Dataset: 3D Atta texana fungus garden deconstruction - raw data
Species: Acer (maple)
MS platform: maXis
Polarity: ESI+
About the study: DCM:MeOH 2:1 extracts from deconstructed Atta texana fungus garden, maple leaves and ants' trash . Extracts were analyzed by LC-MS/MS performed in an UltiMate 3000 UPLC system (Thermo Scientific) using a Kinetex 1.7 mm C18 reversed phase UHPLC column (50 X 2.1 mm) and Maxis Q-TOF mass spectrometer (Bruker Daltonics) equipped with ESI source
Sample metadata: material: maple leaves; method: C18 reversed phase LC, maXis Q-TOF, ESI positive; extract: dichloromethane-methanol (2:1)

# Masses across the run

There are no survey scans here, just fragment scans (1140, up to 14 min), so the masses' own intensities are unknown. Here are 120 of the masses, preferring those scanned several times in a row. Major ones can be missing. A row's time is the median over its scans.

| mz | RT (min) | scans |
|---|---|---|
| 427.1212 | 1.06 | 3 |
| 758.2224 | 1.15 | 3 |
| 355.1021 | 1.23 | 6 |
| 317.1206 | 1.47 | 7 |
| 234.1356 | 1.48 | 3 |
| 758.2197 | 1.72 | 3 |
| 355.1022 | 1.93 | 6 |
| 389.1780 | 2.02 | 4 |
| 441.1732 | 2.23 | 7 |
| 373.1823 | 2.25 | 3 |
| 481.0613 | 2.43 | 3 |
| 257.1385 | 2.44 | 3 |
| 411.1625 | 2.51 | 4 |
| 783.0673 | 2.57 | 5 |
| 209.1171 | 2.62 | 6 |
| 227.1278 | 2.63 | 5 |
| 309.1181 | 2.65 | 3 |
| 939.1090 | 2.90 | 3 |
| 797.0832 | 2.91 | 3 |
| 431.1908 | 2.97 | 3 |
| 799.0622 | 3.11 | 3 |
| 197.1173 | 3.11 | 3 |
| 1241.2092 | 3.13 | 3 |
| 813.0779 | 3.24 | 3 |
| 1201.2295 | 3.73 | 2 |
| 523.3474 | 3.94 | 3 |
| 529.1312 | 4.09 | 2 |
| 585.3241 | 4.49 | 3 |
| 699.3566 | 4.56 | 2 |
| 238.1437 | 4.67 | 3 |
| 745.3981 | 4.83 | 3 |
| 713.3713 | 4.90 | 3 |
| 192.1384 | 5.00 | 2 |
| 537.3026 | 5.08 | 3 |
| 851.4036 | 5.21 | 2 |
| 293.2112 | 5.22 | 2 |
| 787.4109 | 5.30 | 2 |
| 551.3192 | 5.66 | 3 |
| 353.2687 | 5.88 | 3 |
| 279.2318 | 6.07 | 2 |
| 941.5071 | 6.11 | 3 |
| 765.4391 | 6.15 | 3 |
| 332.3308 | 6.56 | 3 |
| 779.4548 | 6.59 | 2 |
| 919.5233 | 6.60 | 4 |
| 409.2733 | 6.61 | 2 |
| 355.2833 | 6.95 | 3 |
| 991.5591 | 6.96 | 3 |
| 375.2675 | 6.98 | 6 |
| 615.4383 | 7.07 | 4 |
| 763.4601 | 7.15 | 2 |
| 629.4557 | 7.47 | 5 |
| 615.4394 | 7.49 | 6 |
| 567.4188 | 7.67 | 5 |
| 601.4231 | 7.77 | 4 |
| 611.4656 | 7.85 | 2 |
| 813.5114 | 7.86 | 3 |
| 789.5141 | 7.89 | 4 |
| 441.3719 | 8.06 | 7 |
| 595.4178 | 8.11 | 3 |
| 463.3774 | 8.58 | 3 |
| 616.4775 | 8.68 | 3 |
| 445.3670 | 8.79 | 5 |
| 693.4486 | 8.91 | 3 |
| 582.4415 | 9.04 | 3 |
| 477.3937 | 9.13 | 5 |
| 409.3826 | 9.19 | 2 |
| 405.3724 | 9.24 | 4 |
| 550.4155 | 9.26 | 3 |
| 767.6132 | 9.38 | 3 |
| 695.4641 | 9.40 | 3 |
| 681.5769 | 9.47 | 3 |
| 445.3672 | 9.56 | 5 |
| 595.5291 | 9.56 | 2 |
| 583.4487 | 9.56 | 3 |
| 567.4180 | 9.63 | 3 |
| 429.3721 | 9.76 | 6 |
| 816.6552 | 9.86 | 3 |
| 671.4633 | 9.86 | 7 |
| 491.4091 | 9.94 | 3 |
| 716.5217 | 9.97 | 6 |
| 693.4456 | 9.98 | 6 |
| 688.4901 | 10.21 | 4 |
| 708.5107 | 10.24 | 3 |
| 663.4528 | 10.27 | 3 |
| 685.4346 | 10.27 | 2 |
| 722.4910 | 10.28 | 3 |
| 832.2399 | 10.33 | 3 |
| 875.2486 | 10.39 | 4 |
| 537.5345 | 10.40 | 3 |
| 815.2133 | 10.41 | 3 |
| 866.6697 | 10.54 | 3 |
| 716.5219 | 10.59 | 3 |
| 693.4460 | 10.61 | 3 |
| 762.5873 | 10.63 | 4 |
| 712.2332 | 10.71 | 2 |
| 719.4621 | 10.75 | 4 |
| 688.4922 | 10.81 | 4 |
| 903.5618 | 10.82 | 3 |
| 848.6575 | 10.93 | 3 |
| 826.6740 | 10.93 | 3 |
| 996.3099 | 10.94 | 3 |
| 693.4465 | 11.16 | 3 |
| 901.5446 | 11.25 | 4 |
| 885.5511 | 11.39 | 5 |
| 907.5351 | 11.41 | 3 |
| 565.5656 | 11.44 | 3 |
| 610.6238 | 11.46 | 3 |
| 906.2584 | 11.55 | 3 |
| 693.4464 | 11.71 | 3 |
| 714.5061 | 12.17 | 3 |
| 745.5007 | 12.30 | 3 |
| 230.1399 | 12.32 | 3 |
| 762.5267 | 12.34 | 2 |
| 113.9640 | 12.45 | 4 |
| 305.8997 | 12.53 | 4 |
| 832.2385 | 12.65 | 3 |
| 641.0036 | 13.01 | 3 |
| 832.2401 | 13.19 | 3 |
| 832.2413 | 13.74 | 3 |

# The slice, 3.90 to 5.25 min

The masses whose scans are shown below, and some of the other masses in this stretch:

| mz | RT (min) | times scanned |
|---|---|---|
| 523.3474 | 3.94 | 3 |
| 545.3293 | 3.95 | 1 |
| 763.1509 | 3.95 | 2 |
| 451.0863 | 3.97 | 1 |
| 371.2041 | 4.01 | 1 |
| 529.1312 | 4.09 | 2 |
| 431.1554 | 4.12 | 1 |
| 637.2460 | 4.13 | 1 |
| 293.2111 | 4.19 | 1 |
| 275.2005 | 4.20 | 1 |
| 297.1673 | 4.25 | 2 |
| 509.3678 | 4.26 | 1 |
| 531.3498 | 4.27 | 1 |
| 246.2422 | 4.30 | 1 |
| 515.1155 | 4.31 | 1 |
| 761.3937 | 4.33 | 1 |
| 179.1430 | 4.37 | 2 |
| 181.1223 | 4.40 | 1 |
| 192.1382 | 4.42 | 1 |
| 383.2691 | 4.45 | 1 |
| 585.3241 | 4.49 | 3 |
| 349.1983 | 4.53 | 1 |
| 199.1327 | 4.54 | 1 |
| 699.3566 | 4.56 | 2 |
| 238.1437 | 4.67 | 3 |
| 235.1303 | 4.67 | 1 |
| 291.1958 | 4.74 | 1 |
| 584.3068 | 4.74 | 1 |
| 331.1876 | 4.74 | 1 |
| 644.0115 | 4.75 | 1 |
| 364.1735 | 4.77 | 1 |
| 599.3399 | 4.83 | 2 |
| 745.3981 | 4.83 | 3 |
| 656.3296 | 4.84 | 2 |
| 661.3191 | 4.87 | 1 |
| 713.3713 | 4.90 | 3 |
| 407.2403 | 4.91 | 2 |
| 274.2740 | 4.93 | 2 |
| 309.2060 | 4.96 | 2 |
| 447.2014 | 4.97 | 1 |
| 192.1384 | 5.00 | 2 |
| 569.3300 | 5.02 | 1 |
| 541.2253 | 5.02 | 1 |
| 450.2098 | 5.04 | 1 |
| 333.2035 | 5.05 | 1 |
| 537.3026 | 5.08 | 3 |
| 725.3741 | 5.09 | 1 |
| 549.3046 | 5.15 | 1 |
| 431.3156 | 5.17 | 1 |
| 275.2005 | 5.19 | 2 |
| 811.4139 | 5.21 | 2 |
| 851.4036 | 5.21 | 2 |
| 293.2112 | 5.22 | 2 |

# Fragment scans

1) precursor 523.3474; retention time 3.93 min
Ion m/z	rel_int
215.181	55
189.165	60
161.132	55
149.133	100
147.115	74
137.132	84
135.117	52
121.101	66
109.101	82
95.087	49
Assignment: By mass alone: 149.133 C11H17+, 137.132 C10H17+, 135.117 C10H15+, 121.101 C9H13+, 109.101 C8H13+.

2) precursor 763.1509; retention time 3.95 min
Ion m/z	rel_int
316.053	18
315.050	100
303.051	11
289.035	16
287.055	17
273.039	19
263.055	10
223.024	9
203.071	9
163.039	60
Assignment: Ion formula probably C37H31O18+. Confidence 0.69.
Peaks:
163.039 C9H7O3+
203.071 C12H11O3+
223.024 C10H7O6+
263.055 C13H11O6+
273.039 C14H9O6+
287.055 C15H11O6+
289.035 C14H9O7+
303.051 C15H11O7+
315.050 C16H11O7+

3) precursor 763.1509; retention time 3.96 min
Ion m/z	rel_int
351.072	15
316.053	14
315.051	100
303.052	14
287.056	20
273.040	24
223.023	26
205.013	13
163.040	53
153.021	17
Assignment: Ion formula probably C37H31O18+. Confidence 0.69.
Peaks:
163.040 C9H7O3+
223.023 C10H7O6+
273.040 C14H9O6+
287.056 C15H11O6+
315.051 C16H11O7+
351.072 C16H15O9+

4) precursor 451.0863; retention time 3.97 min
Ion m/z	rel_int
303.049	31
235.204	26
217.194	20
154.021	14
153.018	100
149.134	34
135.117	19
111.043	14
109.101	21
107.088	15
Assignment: Ion formula probably C20H19O12+. Confidence 0.85.
Peaks:
109.101 C8H13+
153.018 C7H5O4+
303.049 C15H11O7+ loss of C5H8O5

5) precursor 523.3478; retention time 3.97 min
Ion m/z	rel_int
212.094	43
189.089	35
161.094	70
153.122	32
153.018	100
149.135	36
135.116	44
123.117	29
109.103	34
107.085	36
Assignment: By mass alone: 135.116 C10H15+, 123.117 C9H15+, 107.085 C8H11+.

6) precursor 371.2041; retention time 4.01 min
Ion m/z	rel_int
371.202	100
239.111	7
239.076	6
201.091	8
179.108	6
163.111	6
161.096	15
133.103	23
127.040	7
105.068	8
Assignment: By mass alone: 127.040 C6H7O3+.

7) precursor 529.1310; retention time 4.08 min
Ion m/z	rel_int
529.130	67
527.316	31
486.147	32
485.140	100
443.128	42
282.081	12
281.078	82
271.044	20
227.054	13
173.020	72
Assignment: Ion C24H26NaO12+, likely [M+Na]+ of C24H26O12; structure open. Confidence 0.98.
Peaks:
173.020 C8H6NaO3+
227.054 C10H11O6+
271.044 C11H11O8+
281.078 C15H14NaO4+
485.140 C23H26NaO10+ loss of CO2
529.130 precursor

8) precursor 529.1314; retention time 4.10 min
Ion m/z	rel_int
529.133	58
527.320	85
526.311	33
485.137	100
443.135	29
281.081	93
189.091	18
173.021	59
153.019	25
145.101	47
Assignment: Ion formula probably C24H26NaO12+.

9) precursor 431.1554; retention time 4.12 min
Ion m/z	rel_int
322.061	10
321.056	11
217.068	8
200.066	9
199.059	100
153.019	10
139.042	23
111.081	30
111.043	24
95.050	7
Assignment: By mass alone: 111.081 C7H11O+, 95.050 C6H7O+.

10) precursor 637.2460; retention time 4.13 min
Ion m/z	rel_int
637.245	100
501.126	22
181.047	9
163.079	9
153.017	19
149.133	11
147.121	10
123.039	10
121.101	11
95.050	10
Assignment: By mass alone: 149.133 C11H17+, 121.101 C9H13+, 95.050 C6H7O+.

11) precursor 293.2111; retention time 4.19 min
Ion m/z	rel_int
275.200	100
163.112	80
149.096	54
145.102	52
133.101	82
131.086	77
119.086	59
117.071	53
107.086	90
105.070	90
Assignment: The ion is C18H29O3+. Confidence 1.00.
Peaks:
105.070 C8H9+ loss of C10H20O3
107.086 C8H11+ loss of C10H18O3
117.071 C9H9+ loss of C9H20O3
119.086 C9H11+ loss of C9H18O3
131.086 C10H11+ loss of C8H18O3
133.101 C10H13+ loss of C8H16O3
145.102 C11H13+ loss of C7H16O3
149.096 C10H13O+ loss of C8H16O2
163.112 C11H15O+ loss of C7H14O2
275.200 C18H27O2+ loss of H2O

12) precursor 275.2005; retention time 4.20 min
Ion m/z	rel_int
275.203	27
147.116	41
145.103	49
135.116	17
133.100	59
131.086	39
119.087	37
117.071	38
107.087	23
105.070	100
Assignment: The ion is C18H27O2+. Another ion of the same compound would help confirm this. Confidence 0.97.
Peaks:
105.070 C8H9+ loss of C10H18O2
117.071 C9H9+ loss of C9H18O2
119.087 C9H11+ loss of C9H16O2
131.086 C10H11+ loss of C8H16O2
133.100 C10H13+ loss of C8H14O2
135.116 C10H15+ loss of C8H12O2
275.203 precursor

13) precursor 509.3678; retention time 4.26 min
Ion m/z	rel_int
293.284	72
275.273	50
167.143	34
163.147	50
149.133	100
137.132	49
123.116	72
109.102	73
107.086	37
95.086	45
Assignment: By mass alone: 149.133 C11H17+, 137.132 C10H17+, 123.116 C9H15+, 109.102 C8H13+, 107.086 C8H11+, 95.086 C7H11+.

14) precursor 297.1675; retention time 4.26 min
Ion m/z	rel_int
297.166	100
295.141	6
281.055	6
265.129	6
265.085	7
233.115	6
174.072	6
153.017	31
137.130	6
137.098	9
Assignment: No confident match or formula.

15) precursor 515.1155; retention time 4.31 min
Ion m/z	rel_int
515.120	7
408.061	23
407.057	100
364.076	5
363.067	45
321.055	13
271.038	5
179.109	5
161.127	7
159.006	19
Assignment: Ion C23H24NaO12+, likely [M+Na]+ of C23H24O12; structure open. This scan alone may not settle the call. Confidence 0.87.
Peaks:
159.006 C7H4NaO3+
407.057 C16H16NaO11+ loss of C7H8O
515.120 precursor

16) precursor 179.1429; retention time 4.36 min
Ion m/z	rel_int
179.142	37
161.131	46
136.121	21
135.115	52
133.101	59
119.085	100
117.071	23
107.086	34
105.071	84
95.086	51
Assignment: The ion is C12H19O+. This scan alone may not settle the call. Confidence 0.98.
Chance of each structure for C12H18O [M+H]+:
Propofol, CC(C)c1cccc(C(C)C)c1O (0.09)
3-(6,6-dimethyl-2-bicyclo[3.1.1]hept-2-enyl)propanal, CC1(C)C2CC=C(CCC=O)C1C2 (0.06)
1-Adamantyl methyl ketone, CC(=O)C12CC3CC(CC(C3)C1)C2 (0.05)
Tricycloekasantal, CC1(CCC=O)C2CC3C(C2)C31C (0.04)
2-(3-methyl-6-prop-1-en-2-ylcyclohex-2-en-1-yl)acetaldehyde, C=C(C)C1CCC(C)=CC1CC=O (0.04)
something else (0.72)
Peaks:
95.086 C7H11+ loss of C5H8O
107.086 C8H11+ loss of C4H8O
119.085 C9H11+ loss of C3H8O
133.101 C10H13+ loss of C2H6O
179.142 precursor

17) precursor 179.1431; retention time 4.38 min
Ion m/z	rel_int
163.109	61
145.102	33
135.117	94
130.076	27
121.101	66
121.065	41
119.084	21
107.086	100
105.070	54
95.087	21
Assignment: The ion is C12H19O+. Confidence 1.00.
Chance of each structure for C12H18O [M+H]+:
Propofol, CC(C)c1cccc(C(C)C)c1O (0.10)
3-(6,6-dimethyl-2-bicyclo[3.1.1]hept-2-enyl)propanal, CC1(C)C2CC=C(CCC=O)C1C2 (0.07)
1-Adamantyl methyl ketone, CC(=O)C12CC3CC(CC(C3)C1)C2 (0.05)
Tricycloekasantal, CC1(CCC=O)C2CC3C(C2)C31C (0.05)
2-(3-methyl-6-prop-1-en-2-ylcyclohex-2-en-1-yl)acetaldehyde, C=C(C)C1CCC(C)=CC1CC=O (0.04)
something else (0.69)
Peaks:
105.070 C8H9+ loss of C4H10O
107.086 C8H11+ loss of C4H8O
121.065 C8H9O+ loss of C4H10
121.101 C9H13+ loss of C3H6O
135.117 C10H15+ loss of C2H4O
145.102 C11H13+

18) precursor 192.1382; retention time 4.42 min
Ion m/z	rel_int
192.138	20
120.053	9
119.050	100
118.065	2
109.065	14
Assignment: The ion is C12H18NO+. Confidence 1.00. Likely class: Benzene and substituted derivatives.
Peaks:
109.065 C7H9O+ loss of C5H9N
119.050 C8H7O+ loss of C4H11N
192.138 precursor

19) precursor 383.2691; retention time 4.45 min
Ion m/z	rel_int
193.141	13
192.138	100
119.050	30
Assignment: The ion is C24H35N2O2+. Confidence 1.00. Likely class: Benzene and substituted derivatives.
Peaks:
119.050 C8H7O+
192.138 C12H18NO+ loss of C12H17NO

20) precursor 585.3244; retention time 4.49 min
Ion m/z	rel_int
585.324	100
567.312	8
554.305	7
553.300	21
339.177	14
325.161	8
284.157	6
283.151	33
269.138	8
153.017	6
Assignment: Precursor loses CH4O to 553.300.

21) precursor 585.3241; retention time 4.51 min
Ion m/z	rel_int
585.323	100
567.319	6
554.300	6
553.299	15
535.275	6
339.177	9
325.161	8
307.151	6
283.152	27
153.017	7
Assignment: Precursor loses CH4O to 553.299.

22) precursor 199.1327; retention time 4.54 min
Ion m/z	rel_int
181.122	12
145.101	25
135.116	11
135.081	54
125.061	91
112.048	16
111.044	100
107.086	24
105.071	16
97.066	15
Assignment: The ion is C11H19O3+. Another ion of the same compound would help confirm this. Confidence 0.98.
Peaks:
97.066 C6H9O+ loss of C5H10O2
107.086 C8H11+ loss of C3H8O3
111.044 C6H7O2+ loss of C5H12O
125.061 C7H9O2+ loss of C4H10O
135.081 C9H11O+
135.116 C10H15+ loss of CH2O2 + H2O
145.101 C11H13+ loss of 3 H2O
181.122 C11H17O2+ loss of H2O

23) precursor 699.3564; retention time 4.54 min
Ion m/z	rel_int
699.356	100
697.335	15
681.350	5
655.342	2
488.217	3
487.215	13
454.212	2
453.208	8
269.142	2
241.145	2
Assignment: Precursor loses H2O to 681.350.

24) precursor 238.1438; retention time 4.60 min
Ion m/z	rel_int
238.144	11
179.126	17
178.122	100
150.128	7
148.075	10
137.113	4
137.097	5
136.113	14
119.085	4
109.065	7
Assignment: Ion C13H20NO3+, likely [M+H]+ of C13H19NO3; structure open. Confidence 0.84.
Peaks:
109.065 C7H9O+ loss of C6H11NO2
136.113 C9H14N+ loss of C4H6O3
148.075 C9H10NO+ loss of C4H10O2
150.128 C10H16N+ loss of C3H4O3
178.122 C11H16NO+ loss of C2H4O2
238.144 precursor

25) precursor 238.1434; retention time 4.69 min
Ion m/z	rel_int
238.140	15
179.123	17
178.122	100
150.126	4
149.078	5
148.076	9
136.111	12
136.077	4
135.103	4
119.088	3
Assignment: Ion C13H20NO3+, likely [M+H]+ of C13H19NO3; structure open. This scan alone may not settle the call. Confidence 0.82.
Peaks:
148.076 C9H10NO+ loss of C4H10O2
178.122 C11H16NO+ loss of C2H4O2

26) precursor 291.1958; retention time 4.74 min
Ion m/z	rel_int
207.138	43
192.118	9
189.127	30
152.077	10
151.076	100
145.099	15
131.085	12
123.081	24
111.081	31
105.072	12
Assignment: Ion formula probably C18H27O3+. This scan alone may not settle the call. Confidence 0.86.
Peaks:
111.081 C7H11O+ loss of C11H16O2
123.081 C8H11O+ loss of C10H16O2
151.076 C9H11O2+ loss of C9H16O
207.138 C13H19O2+ loss of C5H8O

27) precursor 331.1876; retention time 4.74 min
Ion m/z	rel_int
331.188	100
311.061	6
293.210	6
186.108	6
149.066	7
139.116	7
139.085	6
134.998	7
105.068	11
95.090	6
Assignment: Ion formula probably C18H28NaO4+.

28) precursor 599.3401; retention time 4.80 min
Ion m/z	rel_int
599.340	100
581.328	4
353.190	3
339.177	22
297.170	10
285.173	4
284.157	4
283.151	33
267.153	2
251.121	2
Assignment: Unassigned.

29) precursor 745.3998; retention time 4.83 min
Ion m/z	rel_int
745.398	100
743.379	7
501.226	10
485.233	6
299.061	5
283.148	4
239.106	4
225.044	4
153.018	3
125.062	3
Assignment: No annotation.

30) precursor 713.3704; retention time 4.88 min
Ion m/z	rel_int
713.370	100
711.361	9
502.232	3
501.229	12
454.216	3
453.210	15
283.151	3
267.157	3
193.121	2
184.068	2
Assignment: Unassigned.

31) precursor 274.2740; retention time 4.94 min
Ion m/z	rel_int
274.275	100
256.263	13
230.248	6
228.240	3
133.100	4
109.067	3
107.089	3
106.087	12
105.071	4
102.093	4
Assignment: The ion is C16H36NO2+.

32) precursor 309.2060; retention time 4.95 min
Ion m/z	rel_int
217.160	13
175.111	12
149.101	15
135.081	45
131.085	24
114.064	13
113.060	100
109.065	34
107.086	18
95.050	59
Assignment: The ion is C18H29O4+. This scan alone may not settle the call. Confidence 0.91.
Peaks:
95.050 C6H7O+
107.086 C8H11+
109.065 C7H9O+
113.060 C6H9O2+ loss of C12H20O2
131.085 C10H11+ loss of C8H18O4
135.081 C9H11O+ loss of C9H18O3
175.111 C12H15O+ loss of C6H14O3
217.160 C15H21O+ loss of C3H8O3

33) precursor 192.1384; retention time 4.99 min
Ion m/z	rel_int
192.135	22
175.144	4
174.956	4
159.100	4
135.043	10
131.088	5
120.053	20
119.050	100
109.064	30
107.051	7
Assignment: Ion formula probably C12H18NO+. This spectrum alone may not be enough to confirm it. Confidence 0.66.
Peaks:
109.064 C7H9O+ loss of C5H9N
119.050 C8H7O+ loss of C4H11N

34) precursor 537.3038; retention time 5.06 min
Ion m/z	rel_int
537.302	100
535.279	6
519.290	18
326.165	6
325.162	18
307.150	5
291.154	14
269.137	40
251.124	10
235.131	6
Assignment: Unassigned.

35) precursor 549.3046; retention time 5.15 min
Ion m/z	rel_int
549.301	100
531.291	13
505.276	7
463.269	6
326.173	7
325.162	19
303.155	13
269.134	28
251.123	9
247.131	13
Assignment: Ion formula probably C28H46NaO9+. This scan alone may not settle the call.

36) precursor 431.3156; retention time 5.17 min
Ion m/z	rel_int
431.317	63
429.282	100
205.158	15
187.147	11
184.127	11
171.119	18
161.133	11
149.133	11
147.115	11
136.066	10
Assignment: Ion formula probably C27H43O4+. Much of the strong signal is not assigned to this ion.

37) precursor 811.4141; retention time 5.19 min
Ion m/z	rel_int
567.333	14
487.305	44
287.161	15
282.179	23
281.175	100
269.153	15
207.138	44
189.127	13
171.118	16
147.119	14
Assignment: By mass alone: 171.118 C13H15+.

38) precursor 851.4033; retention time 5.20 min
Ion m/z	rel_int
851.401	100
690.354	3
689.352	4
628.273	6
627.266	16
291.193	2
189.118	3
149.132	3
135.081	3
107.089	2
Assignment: Precursor loses C6H10O5 to 689.352. By mass alone: 135.081 C9H11O+.

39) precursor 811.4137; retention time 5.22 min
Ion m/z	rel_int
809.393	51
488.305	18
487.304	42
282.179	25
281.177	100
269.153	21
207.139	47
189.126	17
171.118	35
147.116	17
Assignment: By mass alone: 171.118 C13H15+, 147.116 C11H15+.

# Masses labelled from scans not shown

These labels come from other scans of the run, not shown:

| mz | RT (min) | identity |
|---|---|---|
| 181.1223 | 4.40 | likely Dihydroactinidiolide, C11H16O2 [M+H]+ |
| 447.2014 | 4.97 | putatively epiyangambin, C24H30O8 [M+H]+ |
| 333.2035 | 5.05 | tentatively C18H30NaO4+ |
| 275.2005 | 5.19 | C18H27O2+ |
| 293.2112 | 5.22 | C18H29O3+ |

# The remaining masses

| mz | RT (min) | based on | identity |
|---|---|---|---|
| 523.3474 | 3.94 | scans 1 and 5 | unassigned |
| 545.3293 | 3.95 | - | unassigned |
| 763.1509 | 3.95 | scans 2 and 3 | tentatively C37H31O18+ |
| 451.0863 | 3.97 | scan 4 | tentatively C20H19O12+ |
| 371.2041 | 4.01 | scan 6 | unassigned |
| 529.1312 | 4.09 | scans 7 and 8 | probably C24H26O12 [M+Na]+ |
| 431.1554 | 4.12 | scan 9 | unassigned |
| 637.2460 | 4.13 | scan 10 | unassigned |
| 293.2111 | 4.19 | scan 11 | C18H29O3+ |
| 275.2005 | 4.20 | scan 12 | probably C18H27O2+ |
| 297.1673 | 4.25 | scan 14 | unassigned |
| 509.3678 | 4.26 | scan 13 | unassigned |
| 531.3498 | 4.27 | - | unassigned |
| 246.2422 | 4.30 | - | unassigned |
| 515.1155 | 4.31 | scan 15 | probably C23H24O12 [M+Na]+ |
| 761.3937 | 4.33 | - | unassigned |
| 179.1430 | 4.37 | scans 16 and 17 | probably C12H19O+ |
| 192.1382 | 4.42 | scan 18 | C12H18NO+ |
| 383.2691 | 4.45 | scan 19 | C24H35N2O2+ |
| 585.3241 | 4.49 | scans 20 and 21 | unassigned |
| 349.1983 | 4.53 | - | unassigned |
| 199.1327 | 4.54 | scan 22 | probably C11H19O3+ |
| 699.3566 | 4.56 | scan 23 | unassigned |
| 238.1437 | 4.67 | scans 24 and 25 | probably C13H19NO3 [M+H]+ |
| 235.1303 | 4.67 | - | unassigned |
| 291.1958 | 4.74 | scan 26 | tentatively C18H27O3+ |
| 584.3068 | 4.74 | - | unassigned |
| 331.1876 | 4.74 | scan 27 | tentatively C18H28NaO4+ |
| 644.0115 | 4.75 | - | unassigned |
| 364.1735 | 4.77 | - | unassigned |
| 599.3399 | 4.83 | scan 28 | unassigned |
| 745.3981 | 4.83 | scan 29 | unassigned |
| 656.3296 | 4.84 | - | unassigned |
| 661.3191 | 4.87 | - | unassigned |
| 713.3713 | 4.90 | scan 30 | unassigned |
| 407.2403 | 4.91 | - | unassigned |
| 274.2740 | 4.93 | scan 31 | probably C16H36NO2+ |
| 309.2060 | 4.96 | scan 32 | probably C18H29O4+ |
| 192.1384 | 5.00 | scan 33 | tentatively C12H18NO+ |
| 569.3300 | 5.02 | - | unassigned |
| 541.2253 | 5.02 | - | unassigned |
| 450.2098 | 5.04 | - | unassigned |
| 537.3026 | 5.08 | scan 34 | unassigned |
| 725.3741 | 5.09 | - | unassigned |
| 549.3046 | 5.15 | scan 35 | tentatively C28H46NaO9+ |
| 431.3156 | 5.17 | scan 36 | tentatively C27H43O4+ (the spectrum may be mixed) |
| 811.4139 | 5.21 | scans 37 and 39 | unassigned |
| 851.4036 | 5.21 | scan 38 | unassigned |